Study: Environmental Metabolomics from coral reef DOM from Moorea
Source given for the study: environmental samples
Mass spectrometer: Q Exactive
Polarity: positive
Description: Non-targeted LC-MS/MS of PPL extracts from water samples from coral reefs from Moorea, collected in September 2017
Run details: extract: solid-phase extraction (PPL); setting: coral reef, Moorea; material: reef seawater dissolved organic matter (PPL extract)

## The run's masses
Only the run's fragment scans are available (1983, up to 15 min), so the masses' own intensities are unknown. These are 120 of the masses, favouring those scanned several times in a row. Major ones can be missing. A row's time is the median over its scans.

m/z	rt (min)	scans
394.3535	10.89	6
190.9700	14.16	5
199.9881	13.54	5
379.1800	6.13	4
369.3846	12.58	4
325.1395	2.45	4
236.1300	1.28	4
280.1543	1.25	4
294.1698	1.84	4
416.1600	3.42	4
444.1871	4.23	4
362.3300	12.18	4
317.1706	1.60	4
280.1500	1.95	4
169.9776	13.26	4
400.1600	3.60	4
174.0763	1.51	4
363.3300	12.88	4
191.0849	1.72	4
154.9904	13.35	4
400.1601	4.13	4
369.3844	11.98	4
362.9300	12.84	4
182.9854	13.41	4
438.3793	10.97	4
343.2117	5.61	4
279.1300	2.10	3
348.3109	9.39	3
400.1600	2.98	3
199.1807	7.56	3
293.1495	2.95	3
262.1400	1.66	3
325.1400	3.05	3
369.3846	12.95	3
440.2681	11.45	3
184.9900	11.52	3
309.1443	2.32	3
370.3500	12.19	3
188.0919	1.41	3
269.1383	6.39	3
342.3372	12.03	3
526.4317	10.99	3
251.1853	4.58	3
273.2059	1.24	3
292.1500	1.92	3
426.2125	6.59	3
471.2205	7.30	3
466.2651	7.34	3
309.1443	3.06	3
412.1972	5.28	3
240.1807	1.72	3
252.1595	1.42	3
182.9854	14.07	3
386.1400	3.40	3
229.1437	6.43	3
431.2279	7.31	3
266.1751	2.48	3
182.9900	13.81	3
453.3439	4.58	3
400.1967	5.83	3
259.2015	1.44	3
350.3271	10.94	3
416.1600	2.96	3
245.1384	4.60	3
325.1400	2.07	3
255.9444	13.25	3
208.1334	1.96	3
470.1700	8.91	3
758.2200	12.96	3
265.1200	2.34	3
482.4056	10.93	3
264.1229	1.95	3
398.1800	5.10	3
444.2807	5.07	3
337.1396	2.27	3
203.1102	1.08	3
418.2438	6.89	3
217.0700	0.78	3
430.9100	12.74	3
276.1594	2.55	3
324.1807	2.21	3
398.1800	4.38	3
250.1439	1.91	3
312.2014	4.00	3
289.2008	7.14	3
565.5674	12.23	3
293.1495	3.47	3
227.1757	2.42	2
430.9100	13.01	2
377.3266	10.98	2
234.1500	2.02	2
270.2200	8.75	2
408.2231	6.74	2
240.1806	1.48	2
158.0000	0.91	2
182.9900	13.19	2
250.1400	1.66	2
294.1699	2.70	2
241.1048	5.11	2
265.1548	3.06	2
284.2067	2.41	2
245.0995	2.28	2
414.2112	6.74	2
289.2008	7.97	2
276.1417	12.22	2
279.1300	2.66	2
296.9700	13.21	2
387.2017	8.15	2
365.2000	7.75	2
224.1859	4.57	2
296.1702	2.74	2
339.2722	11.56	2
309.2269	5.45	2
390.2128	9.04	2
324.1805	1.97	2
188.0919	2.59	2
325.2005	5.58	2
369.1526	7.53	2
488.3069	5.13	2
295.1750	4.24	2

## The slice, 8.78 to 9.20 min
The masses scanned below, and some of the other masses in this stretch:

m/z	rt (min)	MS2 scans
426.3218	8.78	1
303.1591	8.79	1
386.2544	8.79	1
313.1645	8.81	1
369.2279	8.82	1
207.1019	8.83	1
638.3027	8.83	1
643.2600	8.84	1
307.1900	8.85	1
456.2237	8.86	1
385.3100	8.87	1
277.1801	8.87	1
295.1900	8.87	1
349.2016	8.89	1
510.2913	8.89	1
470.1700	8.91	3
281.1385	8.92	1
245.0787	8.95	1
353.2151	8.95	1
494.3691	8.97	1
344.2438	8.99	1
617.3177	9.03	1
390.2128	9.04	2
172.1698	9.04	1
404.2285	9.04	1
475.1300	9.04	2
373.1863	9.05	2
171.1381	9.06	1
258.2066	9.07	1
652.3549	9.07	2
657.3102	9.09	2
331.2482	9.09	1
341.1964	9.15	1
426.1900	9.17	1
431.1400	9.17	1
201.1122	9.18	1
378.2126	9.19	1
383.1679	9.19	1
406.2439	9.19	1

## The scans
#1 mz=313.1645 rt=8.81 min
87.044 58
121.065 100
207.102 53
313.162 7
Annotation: Ion C16H25O6+, likely [M+H]+ of C16H24O6; structure open.
Possible structures for C16H24O6 [M+H]+ (probability): COc1ccc(CCC(=O)OCCOCCOCCO)cc1 (in silico), p=16%; other, p=84%
Peaks: m/z 87.044 C4H7O2+; m/z 121.065 C8H9O+; m/z 207.102 C12H15O3+; m/z 313.162 precursor

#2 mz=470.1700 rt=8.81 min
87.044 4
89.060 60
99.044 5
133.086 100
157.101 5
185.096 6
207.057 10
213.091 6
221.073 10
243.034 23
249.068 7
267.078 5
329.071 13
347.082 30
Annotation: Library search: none. No confident formula. By mass alone: 157.101 C12H13+, 133.086 C6H13O3+, 89.060 C4H9O2+. Commonly read as 133.086 (polyethylene glycol unit), 89.060 (polyethylene glycol unit), though other structures fit.

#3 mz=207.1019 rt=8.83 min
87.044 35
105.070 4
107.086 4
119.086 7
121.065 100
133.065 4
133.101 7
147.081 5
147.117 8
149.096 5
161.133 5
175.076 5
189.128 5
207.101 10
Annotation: Composition C12H15O3+; not identified further.
Peaks: m/z 87.044 C4H7O2+; m/z 105.070 C8H9+; m/z 119.086 C9H11+ (loss of C3H4O3); m/z 121.065 C8H9O+ (loss of C4H6O2); m/z 133.065 C9H9O+ (loss of C3H6O2); m/z 133.101 C10H13+ (loss of C2H2O3); m/z 147.081 C10H11O+ (loss of C2H4O2); m/z 149.096 C10H13O+ (loss of C2H2O2); m/z 175.076 C11H11O2+ (loss of CH4O); m/z 207.101 precursor

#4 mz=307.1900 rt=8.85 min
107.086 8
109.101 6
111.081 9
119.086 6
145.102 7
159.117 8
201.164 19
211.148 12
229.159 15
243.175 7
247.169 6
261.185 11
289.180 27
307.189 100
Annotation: Composition C18H27O4+; not identified further.
Peaks: m/z 107.086 C8H11+; m/z 109.101 C8H13+; m/z 111.081 C7H11O+; m/z 119.086 C9H11+; m/z 145.102 C11H13+; m/z 159.117 C12H15+; m/z 201.164 C15H21+; m/z 211.148 C16H19+; m/z 229.159 C16H21O+ (loss of C2H6O3); m/z 243.175 C17H23O+ (loss of CH2O2 + H2O); m/z 247.169 C16H23O2+ (loss of C2H4O2); m/z 261.185 C17H25O2+ (loss of CH2O2); m/z 289.180 C18H25O3+ (loss of H2O); m/z 307.189 precursor

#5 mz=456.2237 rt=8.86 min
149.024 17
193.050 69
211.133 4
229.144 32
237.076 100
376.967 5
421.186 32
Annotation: Ion C22H34NO9+, likely [M+NH4]+ of C22H30O9; structure open. This scan alone may not settle the call.
Peaks: m/z 149.024 C8H5O3+; m/z 193.050 C10H9O4+; m/z 211.133 C12H19O3+; m/z 229.144 C12H21O4+; m/z 237.076 C12H13O5+; m/z 421.186 C22H29O8+ (loss of H2O + NH3)

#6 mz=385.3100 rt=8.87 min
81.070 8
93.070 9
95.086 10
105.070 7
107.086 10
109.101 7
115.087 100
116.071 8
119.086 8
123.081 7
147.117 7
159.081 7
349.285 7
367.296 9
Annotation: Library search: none. No confident formula. By mass alone: 147.117 C11H15+, 123.081 C8H11O+, 119.086 C9H11+, 116.071 C5H10NO2+, 115.087 C5H11N2O+, 109.101 C8H13+, 107.086 C8H11+, 105.070 C8H9+, 95.086 C7H11+, 93.070 C7H9+, 81.070 C6H9+.

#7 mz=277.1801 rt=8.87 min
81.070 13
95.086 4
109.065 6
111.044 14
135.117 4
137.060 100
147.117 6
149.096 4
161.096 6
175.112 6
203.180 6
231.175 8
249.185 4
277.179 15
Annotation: Composition C17H25O3+; not identified further.
Peaks: m/z 81.070 C6H9+; m/z 95.086 C7H11+; m/z 109.065 C7H9O+; m/z 111.044 C6H7O2+; m/z 135.117 C10H15+; m/z 137.060 C8H9O2+; m/z 147.117 C11H15+; m/z 149.096 C10H13O+; m/z 161.096 C11H13O+; m/z 175.112 C12H15O+; m/z 203.180 C15H23+ (loss of C2H2O3); m/z 231.175 C16H23O+ (loss of CH2O2); m/z 249.185 C16H25O2+ (loss of CO); m/z 277.179 precursor

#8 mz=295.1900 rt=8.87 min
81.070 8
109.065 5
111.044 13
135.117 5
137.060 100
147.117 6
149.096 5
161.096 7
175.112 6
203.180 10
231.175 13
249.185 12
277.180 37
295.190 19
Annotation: Ion C17H27O4+, likely [M+H]+ of C17H26O4; structure open.
Peaks: m/z 81.070 C6H9+; m/z 109.065 C7H9O+; m/z 111.044 C6H7O2+; m/z 135.117 C10H15+; m/z 137.060 C8H9O2+; m/z 147.117 C11H15+; m/z 149.096 C10H13O+; m/z 161.096 C11H13O+; m/z 175.112 C12H15O+; m/z 203.180 C15H23+ (loss of C2H4O4); m/z 231.175 C16H23O+ (loss of CH2O2 + H2O); m/z 249.185 C16H25O2+ (loss of CH2O2); m/z 277.180 C17H25O3+ (loss of H2O); m/z 295.190 precursor

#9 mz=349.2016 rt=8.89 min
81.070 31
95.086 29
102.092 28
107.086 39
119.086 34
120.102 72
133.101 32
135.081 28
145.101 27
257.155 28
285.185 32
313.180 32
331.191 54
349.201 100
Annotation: Best ion formula, uncertain: C20H29O5+.
Peaks: m/z 81.070 C6H9+; m/z 95.086 C7H11+; m/z 107.086 C8H11+; m/z 119.086 C9H11+; m/z 133.101 C10H13+; m/z 135.081 C9H11O+; m/z 145.101 C11H13+; m/z 257.155 C17H21O2+ (loss of C3H8O3); m/z 285.185 C19H25O2+ (loss of CH2O2 + H2O); m/z 313.180 C20H25O3+ (loss of 2 H2O); m/z 331.191 C20H27O4+ (loss of H2O); m/z 349.201 precursor

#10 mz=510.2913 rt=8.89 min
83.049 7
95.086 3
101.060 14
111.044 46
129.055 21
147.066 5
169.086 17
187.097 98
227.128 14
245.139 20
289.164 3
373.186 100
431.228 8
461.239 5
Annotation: Ion C23H44NO11+, likely [M+NH4]+ of C23H40O11; structure open.
Peaks: m/z 83.049 C5H7O+; m/z 101.060 C5H9O2+; m/z 111.044 C6H7O2+; m/z 129.055 C6H9O3+; m/z 147.066 C6H11O4+; m/z 169.086 C9H13O3+; m/z 187.097 C9H15O4+; m/z 227.128 C12H19O4+; m/z 245.139 C12H21O5+; m/z 431.228 C21H35O9+; m/z 461.239 C22H37O10+

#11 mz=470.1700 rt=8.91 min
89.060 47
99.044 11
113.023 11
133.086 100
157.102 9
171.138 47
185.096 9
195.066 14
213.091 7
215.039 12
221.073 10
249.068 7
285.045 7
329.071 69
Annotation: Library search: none. No confident formula. By mass alone: 171.138 C10H19O2+, 157.102 C12H13+, 133.086 C6H13O3+, 113.023 C5H5O3+, 99.044 C5H7O2+, 89.060 C4H9O2+. Commonly read as 133.086 (polyethylene glycol unit), 89.060 (polyethylene glycol unit), though other structures fit.

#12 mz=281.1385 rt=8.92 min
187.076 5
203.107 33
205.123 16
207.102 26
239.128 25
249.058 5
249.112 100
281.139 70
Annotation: Ion C15H21O5+, likely [M+H]+ of C15H20O5; structure open.
Peaks: m/z 187.076 C12H11O2+; m/z 203.107 C13H15O2+ (loss of C2H6O3); m/z 205.123 C13H17O2+ (loss of C2H4O3); m/z 207.102 C12H15O3+ (loss of C3H6O2); m/z 239.128 C13H19O4+ (loss of C2H2O); m/z 249.112 C14H17O4+ (loss of CH4O); m/z 281.139 precursor

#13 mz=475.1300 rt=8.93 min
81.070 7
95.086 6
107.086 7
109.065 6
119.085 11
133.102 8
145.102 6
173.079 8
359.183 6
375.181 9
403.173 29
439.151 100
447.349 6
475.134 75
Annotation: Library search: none. No confident formula. By mass alone: 133.102 C10H13+, 119.085 C9H11+, 109.065 C7H9O+, 107.086 C8H11+, 95.086 C7H11+, 81.070 C6H9+.

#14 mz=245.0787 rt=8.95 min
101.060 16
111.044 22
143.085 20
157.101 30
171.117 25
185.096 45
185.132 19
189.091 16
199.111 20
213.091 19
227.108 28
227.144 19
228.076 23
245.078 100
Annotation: Best ion formula, uncertain: C12H14NaO4+.
Peaks: m/z 101.060 C5H9O2+; m/z 111.044 C6H7O2+; m/z 143.085 C11H11+; m/z 228.076 C12H13NaO3+•; m/z 245.078 precursor

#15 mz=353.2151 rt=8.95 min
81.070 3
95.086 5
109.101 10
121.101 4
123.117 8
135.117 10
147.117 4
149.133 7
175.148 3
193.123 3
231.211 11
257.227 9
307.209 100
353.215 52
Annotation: Ion C20H33O3S+, likely [M+H]+ of C20H32O3S; structure open.
Peaks: m/z 95.086 C7H11+; m/z 109.101 C8H13+; m/z 121.101 C9H13+; m/z 123.117 C9H15+; m/z 135.117 C10H15+; m/z 149.133 C11H17+; m/z 231.211 C17H27+; m/z 257.227 C19H29+ (loss of CH4O3S); m/z 307.209 C19H31OS+ (loss of CH2O2); m/z 353.215 precursor

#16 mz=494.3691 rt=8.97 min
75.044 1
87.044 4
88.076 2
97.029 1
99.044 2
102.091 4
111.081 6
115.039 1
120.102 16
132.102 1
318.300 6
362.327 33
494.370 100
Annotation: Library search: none. Candidate ion formulas, none certain: C25H52NO8+ 0.83. Assuming C25H52NO8+: assigned product ions: 362.327 C20H44NO4+, 318.300 C18H40NO3+, 111.081 C7H11O+, 99.044 C5H7O2+, 87.044 C4H7O2+. Mass differences fit C5H8O4 to 362.327.

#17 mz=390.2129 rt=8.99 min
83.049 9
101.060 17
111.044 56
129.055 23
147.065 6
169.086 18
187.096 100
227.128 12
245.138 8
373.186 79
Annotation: Composition C18H32NO8+; not identified further. Class: Carboxylic acids and derivatives.
Peaks: m/z 83.049 C5H7O+; m/z 101.060 C5H9O2+; m/z 111.044 C6H7O2+; m/z 129.055 C6H9O3+; m/z 147.065 C6H11O4+; m/z 169.086 C9H13O3+; m/z 187.096 C9H15O4+; m/z 227.128 C12H19O4+; m/z 245.138 C12H21O5+; m/z 373.186 C18H29O8+ (loss of NH3)

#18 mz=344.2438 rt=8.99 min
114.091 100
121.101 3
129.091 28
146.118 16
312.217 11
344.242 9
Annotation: Ion C18H34NO5+, likely [M+H]+ of C18H33NO5; structure open.
Possible structures for C18H33NO5 [M+H]+ (probability): COC(=O)CCCCCCCCC(=O)NCCCCCC(=O)OC (in silico), p=7%; O=C(O)CCCCCCCCCCC(=O)NCCCCCC(=O)O (in silico), p=4%; other, p=89%
Peaks: m/z 114.091 C6H12NO+; m/z 129.091 C7H13O2+; m/z 146.118 C7H16NO2+; m/z 312.217 C17H30NO4+ (loss of CH4O); m/z 344.242 precursor

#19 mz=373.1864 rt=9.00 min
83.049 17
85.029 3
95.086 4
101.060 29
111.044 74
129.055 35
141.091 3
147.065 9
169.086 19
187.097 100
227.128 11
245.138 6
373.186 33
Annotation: Composition C18H29O8+; not identified further.
Peaks: m/z 83.049 C5H7O+; m/z 95.086 C7H11+; m/z 101.060 C5H9O2+; m/z 111.044 C6H7O2+; m/z 129.055 C6H9O3+; m/z 147.065 C6H11O4+; m/z 169.086 C9H13O3+; m/z 187.097 C9H15O4+; m/z 227.128 C12H19O4+; m/z 245.138 C12H21O5+; m/z 373.186 precursor

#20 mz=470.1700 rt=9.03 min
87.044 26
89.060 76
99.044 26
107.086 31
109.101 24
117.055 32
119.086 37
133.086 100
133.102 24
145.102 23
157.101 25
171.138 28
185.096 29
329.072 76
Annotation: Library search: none. No confident formula. By mass alone: 171.138 C10H19O2+, 157.101 C12H13+, 133.102 C10H13+, 133.086 C6H13O3+, 119.086 C9H11+, 117.055 C5H9O3+, 109.101 C8H13+, 107.086 C8H11+, 99.044 C5H7O2+, 89.060 C4H9O2+, 87.044 C4H7O2+. Commonly read as 133.086 (polyethylene glycol unit), 89.060 (polyethylene glycol unit), though other structures fit.

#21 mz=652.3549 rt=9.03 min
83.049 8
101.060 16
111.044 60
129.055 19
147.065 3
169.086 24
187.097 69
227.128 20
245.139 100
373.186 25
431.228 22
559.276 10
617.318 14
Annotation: Ion C30H54NO14+, likely [M+NH4]+ of C30H50O14; structure open.
Peaks: m/z 83.049 C5H7O+; m/z 101.060 C5H9O2+; m/z 111.044 C6H7O2+; m/z 129.055 C6H9O3+; m/z 169.086 C9H13O3+; m/z 187.097 C9H15O4+; m/z 227.128 C12H19O4+; m/z 245.139 C12H21O5+; m/z 373.186 C18H29O8+; m/z 431.228 C21H35O9+; m/z 559.276 C27H43O12+; m/z 617.318 C30H49O13+ (loss of H2O + NH3)

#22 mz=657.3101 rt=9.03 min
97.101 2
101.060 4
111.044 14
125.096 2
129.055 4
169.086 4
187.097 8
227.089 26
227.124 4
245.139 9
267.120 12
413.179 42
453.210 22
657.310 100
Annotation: Comes out with scan 21, and together they fit one molecule, C30H50O14, as [M+NH4]+ there and [M+Na]+ here. That would make the ion C30H50NaO14+.
Peaks: m/z 97.101 C7H13+; m/z 101.060 C5H9O2+; m/z 111.044 C6H7O2+; m/z 125.096 C8H13O+; m/z 129.055 C6H9O3+; m/z 169.086 C9H13O3+; m/z 187.097 C9H15O4+; m/z 227.089 C9H16NaO5+; m/z 245.139 C12H21O5+; m/z 267.120 C12H20NaO5+; m/z 413.179 C18H30NaO9+; m/z 453.210 C21H34NaO9+; m/z 657.310 precursor

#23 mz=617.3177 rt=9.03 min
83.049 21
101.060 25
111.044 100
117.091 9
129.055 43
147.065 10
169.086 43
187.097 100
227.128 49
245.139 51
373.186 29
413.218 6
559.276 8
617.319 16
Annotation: Elutes with scan 21, and the two masses fit one molecule, C30H50O14, as [M+NH4]+ there and [M+H-H2O]+ here. That would make the ion C30H49O13+.
Peaks: m/z 83.049 C5H7O+; m/z 101.060 C5H9O2+; m/z 111.044 C6H7O2+; m/z 117.091 C6H13O2+; m/z 129.055 C6H9O3+; m/z 147.065 C6H11O4+; m/z 169.086 C9H13O3+; m/z 187.097 C9H15O4+; m/z 227.128 C12H19O4+; m/z 245.139 C12H21O5+; m/z 373.186 C18H29O8+; m/z 413.218 C21H33O8+; m/z 559.276 C27H43O12+ (loss of C3H6O); m/z 617.319 precursor

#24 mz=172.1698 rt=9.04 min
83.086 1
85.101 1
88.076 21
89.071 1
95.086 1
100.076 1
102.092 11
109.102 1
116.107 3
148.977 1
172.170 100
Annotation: Ion C10H22NO+, likely [M+H]+ of C10H21NO; structure open.
Possible structures for C10H21NO [M+H]+ (probability): Decanamide, CCCCCCCCCC(N)=O, p=20%; other, p=80%
Peaks: m/z 85.101 C6H13+ (loss of C4H9NO); m/z 88.076 C4H10NO+ (loss of C6H12); m/z 95.086 C7H11+; m/z 100.076 C5H10NO+ (loss of C5H12); m/z 102.092 C5H12NO+ (loss of C5H10); m/z 109.102 C8H13+; m/z 116.107 C6H14NO+ (loss of C4H8); m/z 172.170 precursor

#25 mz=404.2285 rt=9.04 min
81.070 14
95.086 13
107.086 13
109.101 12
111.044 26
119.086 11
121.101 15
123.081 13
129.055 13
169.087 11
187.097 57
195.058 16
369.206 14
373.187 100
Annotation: Best ion formula, uncertain: C19H34NO8+.
Peaks: m/z 81.070 C6H9+; m/z 95.086 C7H11+; m/z 107.086 C8H11+; m/z 109.101 C8H13+; m/z 111.044 C6H7O2+; m/z 119.086 C9H11+; m/z 121.101 C9H13+; m/z 123.081 C8H11O+; m/z 129.055 C6H9O3+; m/z 169.087 C9H13O3+; m/z 187.097 C9H15O4+; m/z 373.187 C18H29O8+ (loss of CH5N)

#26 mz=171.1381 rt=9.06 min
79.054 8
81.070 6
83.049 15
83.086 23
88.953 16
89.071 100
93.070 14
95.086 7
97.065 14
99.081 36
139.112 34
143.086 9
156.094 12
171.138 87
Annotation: Ion C10H19O2+, likely [M+H]+ of C10H18O2; structure open.
Peaks: m/z 79.054 C6H7+; m/z 81.070 C6H9+ (loss of C4H10O2); m/z 83.049 C5H7O+ (loss of C5H12O); m/z 83.086 C6H11+ (loss of C4H8O2); m/z 93.070 C7H9+; m/z 95.086 C7H11+ (loss of C3H8O2); m/z 97.065 C6H9O+ (loss of C4H10O); m/z 99.081 C6H11O+ (loss of C4H8O); m/z 139.112 C9H15O+ (loss of CH4O); m/z 171.138 precursor

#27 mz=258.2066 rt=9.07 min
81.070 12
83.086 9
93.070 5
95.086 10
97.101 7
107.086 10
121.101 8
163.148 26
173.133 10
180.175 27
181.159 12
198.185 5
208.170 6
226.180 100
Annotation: Composition C14H28NO3+; not identified further. Class: Fatty Acyls.
Peaks: m/z 81.070 C6H9+; m/z 83.086 C6H11+; m/z 93.070 C7H9+; m/z 95.086 C7H11+; m/z 97.101 C7H13+; m/z 107.086 C8H11+; m/z 121.101 C9H13+; m/z 163.148 C12H19+; m/z 173.133 C13H17+; m/z 180.175 C12H22N+ (loss of C2H6O3); m/z 181.159 C12H21O+ (loss of C2H7NO2); m/z 198.185 C12H24NO+ (loss of C2H4O2); m/z 208.170 C13H22NO+; m/z 226.180 C13H24NO2+ (loss of CH4O)

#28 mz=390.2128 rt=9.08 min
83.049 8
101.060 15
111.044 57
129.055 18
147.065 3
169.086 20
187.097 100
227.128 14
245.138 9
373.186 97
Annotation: Composition C18H32NO8+; not identified further. Class: Carboxylic acids and derivatives.
Peaks: m/z 83.049 C5H7O+; m/z 101.060 C5H9O2+; m/z 111.044 C6H7O2+; m/z 129.055 C6H9O3+; m/z 169.086 C9H13O3+; m/z 187.097 C9H15O4+; m/z 227.128 C12H19O4+; m/z 245.138 C12H21O5+; m/z 373.186 C18H29O8+ (loss of NH3)

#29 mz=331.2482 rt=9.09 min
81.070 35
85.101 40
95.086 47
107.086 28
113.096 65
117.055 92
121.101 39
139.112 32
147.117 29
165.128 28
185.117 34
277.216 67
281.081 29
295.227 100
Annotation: Ion C18H35O5+, likely [M+H]+ of C18H34O5; structure open.
Peaks: m/z 81.070 C6H9+; m/z 85.101 C6H13+; m/z 95.086 C7H11+; m/z 107.086 C8H11+; m/z 113.096 C7H13O+; m/z 117.055 C5H9O3+; m/z 121.101 C9H13+; m/z 139.112 C9H15O+; m/z 147.117 C11H15+; m/z 165.128 C11H17O+; m/z 185.117 C10H17O3+; m/z 277.216 C18H29O2+ (loss of 3 H2O); m/z 295.227 C18H31O3+ (loss of 2 H2O)

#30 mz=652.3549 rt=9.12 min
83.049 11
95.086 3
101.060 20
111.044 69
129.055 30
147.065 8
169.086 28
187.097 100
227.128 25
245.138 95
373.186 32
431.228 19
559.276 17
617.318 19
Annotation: Ion C30H54NO14+, likely [M+NH4]+ of C30H50O14; structure open.
Peaks: m/z 83.049 C5H7O+; m/z 101.060 C5H9O2+; m/z 111.044 C6H7O2+; m/z 129.055 C6H9O3+; m/z 147.065 C6H11O4+; m/z 169.086 C9H13O3+; m/z 187.097 C9H15O4+; m/z 227.128 C12H19O4+; m/z 245.138 C12H21O5+; m/z 373.186 C18H29O8+; m/z 431.228 C21H35O9+; m/z 559.276 C27H43O12+; m/z 617.318 C30H49O13+ (loss of H2O + NH3)

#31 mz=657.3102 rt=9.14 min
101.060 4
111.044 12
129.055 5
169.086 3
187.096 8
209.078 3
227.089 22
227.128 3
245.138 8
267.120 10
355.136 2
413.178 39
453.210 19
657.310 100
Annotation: Appears at about the same time as scan 21, and the two masses fit one molecule, C30H50O14, as [M+NH4]+ there and [M+Na]+ here. That would make the ion C30H50NaO14+.
Peaks: m/z 101.060 C5H9O2+; m/z 111.044 C6H7O2+; m/z 129.055 C6H9O3+; m/z 169.086 C9H13O3+; m/z 187.096 C9H15O4+; m/z 209.078 C9H14NaO4+; m/z 227.089 C9H16NaO5+; m/z 227.128 C12H19O4+; m/z 245.138 C12H21O5+; m/z 267.120 C12H20NaO5+; m/z 355.136 C15H24NaO8+; m/z 413.178 C18H30NaO9+; m/z 453.210 C21H34NaO9+; m/z 657.310 precursor

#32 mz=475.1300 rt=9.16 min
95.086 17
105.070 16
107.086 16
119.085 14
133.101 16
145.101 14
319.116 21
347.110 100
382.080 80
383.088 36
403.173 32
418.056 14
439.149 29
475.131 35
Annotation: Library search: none. No confident formula. By mass alone: 145.101 C11H13+, 133.101 C10H13+, 119.085 C9H11+, 107.086 C8H11+, 105.070 C8H9+, 95.086 C7H11+.

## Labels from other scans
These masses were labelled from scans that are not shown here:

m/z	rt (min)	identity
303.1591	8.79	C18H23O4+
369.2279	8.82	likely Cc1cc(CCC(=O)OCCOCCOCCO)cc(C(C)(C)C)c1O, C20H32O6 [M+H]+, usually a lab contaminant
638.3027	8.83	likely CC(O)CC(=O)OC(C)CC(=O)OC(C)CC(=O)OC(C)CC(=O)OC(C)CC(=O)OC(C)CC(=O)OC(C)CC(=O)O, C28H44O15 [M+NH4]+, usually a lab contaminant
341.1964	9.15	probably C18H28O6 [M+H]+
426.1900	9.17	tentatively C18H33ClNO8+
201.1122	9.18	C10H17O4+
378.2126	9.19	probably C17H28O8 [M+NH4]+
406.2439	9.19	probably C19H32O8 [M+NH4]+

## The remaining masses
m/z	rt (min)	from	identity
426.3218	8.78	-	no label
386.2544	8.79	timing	probably [M+NH4]+ of the molecule that gives 369.2279 (likely Cc1cc(CCC(=O)OCCOCCOCCO)cc(C(C)(C)C)c1O), usually a lab contaminant
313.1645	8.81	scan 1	probably C16H24O6 [M+H]+
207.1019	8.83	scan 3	C12H15O3+
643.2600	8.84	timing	probably [M+Na]+ of the molecule that gives 638.3027 (C28H44O15), usually a lab contaminant
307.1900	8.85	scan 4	C18H27O4+
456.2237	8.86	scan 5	probably C22H30O9 [M+NH4]+
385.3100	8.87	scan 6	no label
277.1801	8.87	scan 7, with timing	probably [M+H-H2O]+ of the molecule that gives 295.1900 (C17H26O4)
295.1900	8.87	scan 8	probably C17H26O4 [M+H]+
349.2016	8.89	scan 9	tentatively C20H29O5+
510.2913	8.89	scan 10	probably C23H40O11 [M+NH4]+
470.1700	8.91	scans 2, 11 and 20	no label
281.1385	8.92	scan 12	probably C15H20O5 [M+H]+
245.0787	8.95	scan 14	tentatively C12H14NaO4+
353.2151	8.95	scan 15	probably C20H32O3S [M+H]+
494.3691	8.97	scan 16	no label
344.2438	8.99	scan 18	probably C18H33NO5 [M+H]+
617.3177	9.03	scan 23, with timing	probably [M+H-H2O]+ of the molecule that gives 652.3549 (C30H50O14)
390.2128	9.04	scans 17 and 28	C18H32NO8+
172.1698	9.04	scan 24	probably C10H21NO [M+H]+
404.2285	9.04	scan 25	tentatively C19H34NO8+
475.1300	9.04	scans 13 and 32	no label
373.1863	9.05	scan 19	C18H29O8+
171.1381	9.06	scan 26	probably C10H18O2 [M+H]+
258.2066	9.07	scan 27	C14H28NO3+
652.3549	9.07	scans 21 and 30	probably C30H50O14 [M+NH4]+
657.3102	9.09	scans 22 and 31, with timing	probably [M+Na]+ of the molecule that gives 652.3549 (C30H50O14)
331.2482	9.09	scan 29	probably C18H34O5 [M+H]+
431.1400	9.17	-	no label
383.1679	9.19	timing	probably [M+Na]+ of the molecule that gives 378.2126 (C17H28O8)

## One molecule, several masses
- At 8.82 min, 2 masses probably come from one molecule, likely Cc1cc(CCC(=O)OCCOCCOCCO)cc(C(C)(C)C)c1O (C20H32O6), usually a lab contaminant: 369.2279 [M+H]+ and 386.2544 [M+NH4]+.
- At 8.83 min, 2 masses probably come from one molecule, likely CC(O)CC(=O)OC(C)CC(=O)OC(C)CC(=O)OC(C)CC(=O)OC(C)CC(=O)OC(C)CC(=O)OC(C)CC(=O)O (C28H44O15), usually a lab contaminant: 638.3027 [M+NH4]+ and 643.2600 [M+Na]+.
- At 8.87 min, 2 masses probably come from one molecule, C17H26O4: 295.1900 [M+H]+ and 277.1801 [M+H-H2O]+.
- At 9.07 min, 3 masses probably come from one molecule, C30H50O14: 652.3549 [M+NH4]+, 657.3102 [M+Na]+ and 617.3177 [M+H-H2O]+.
- At 9.19 min, 2 masses probably come from one molecule, C17H28O8: 378.2126 [M+NH4]+ and 383.1679 [M+Na]+.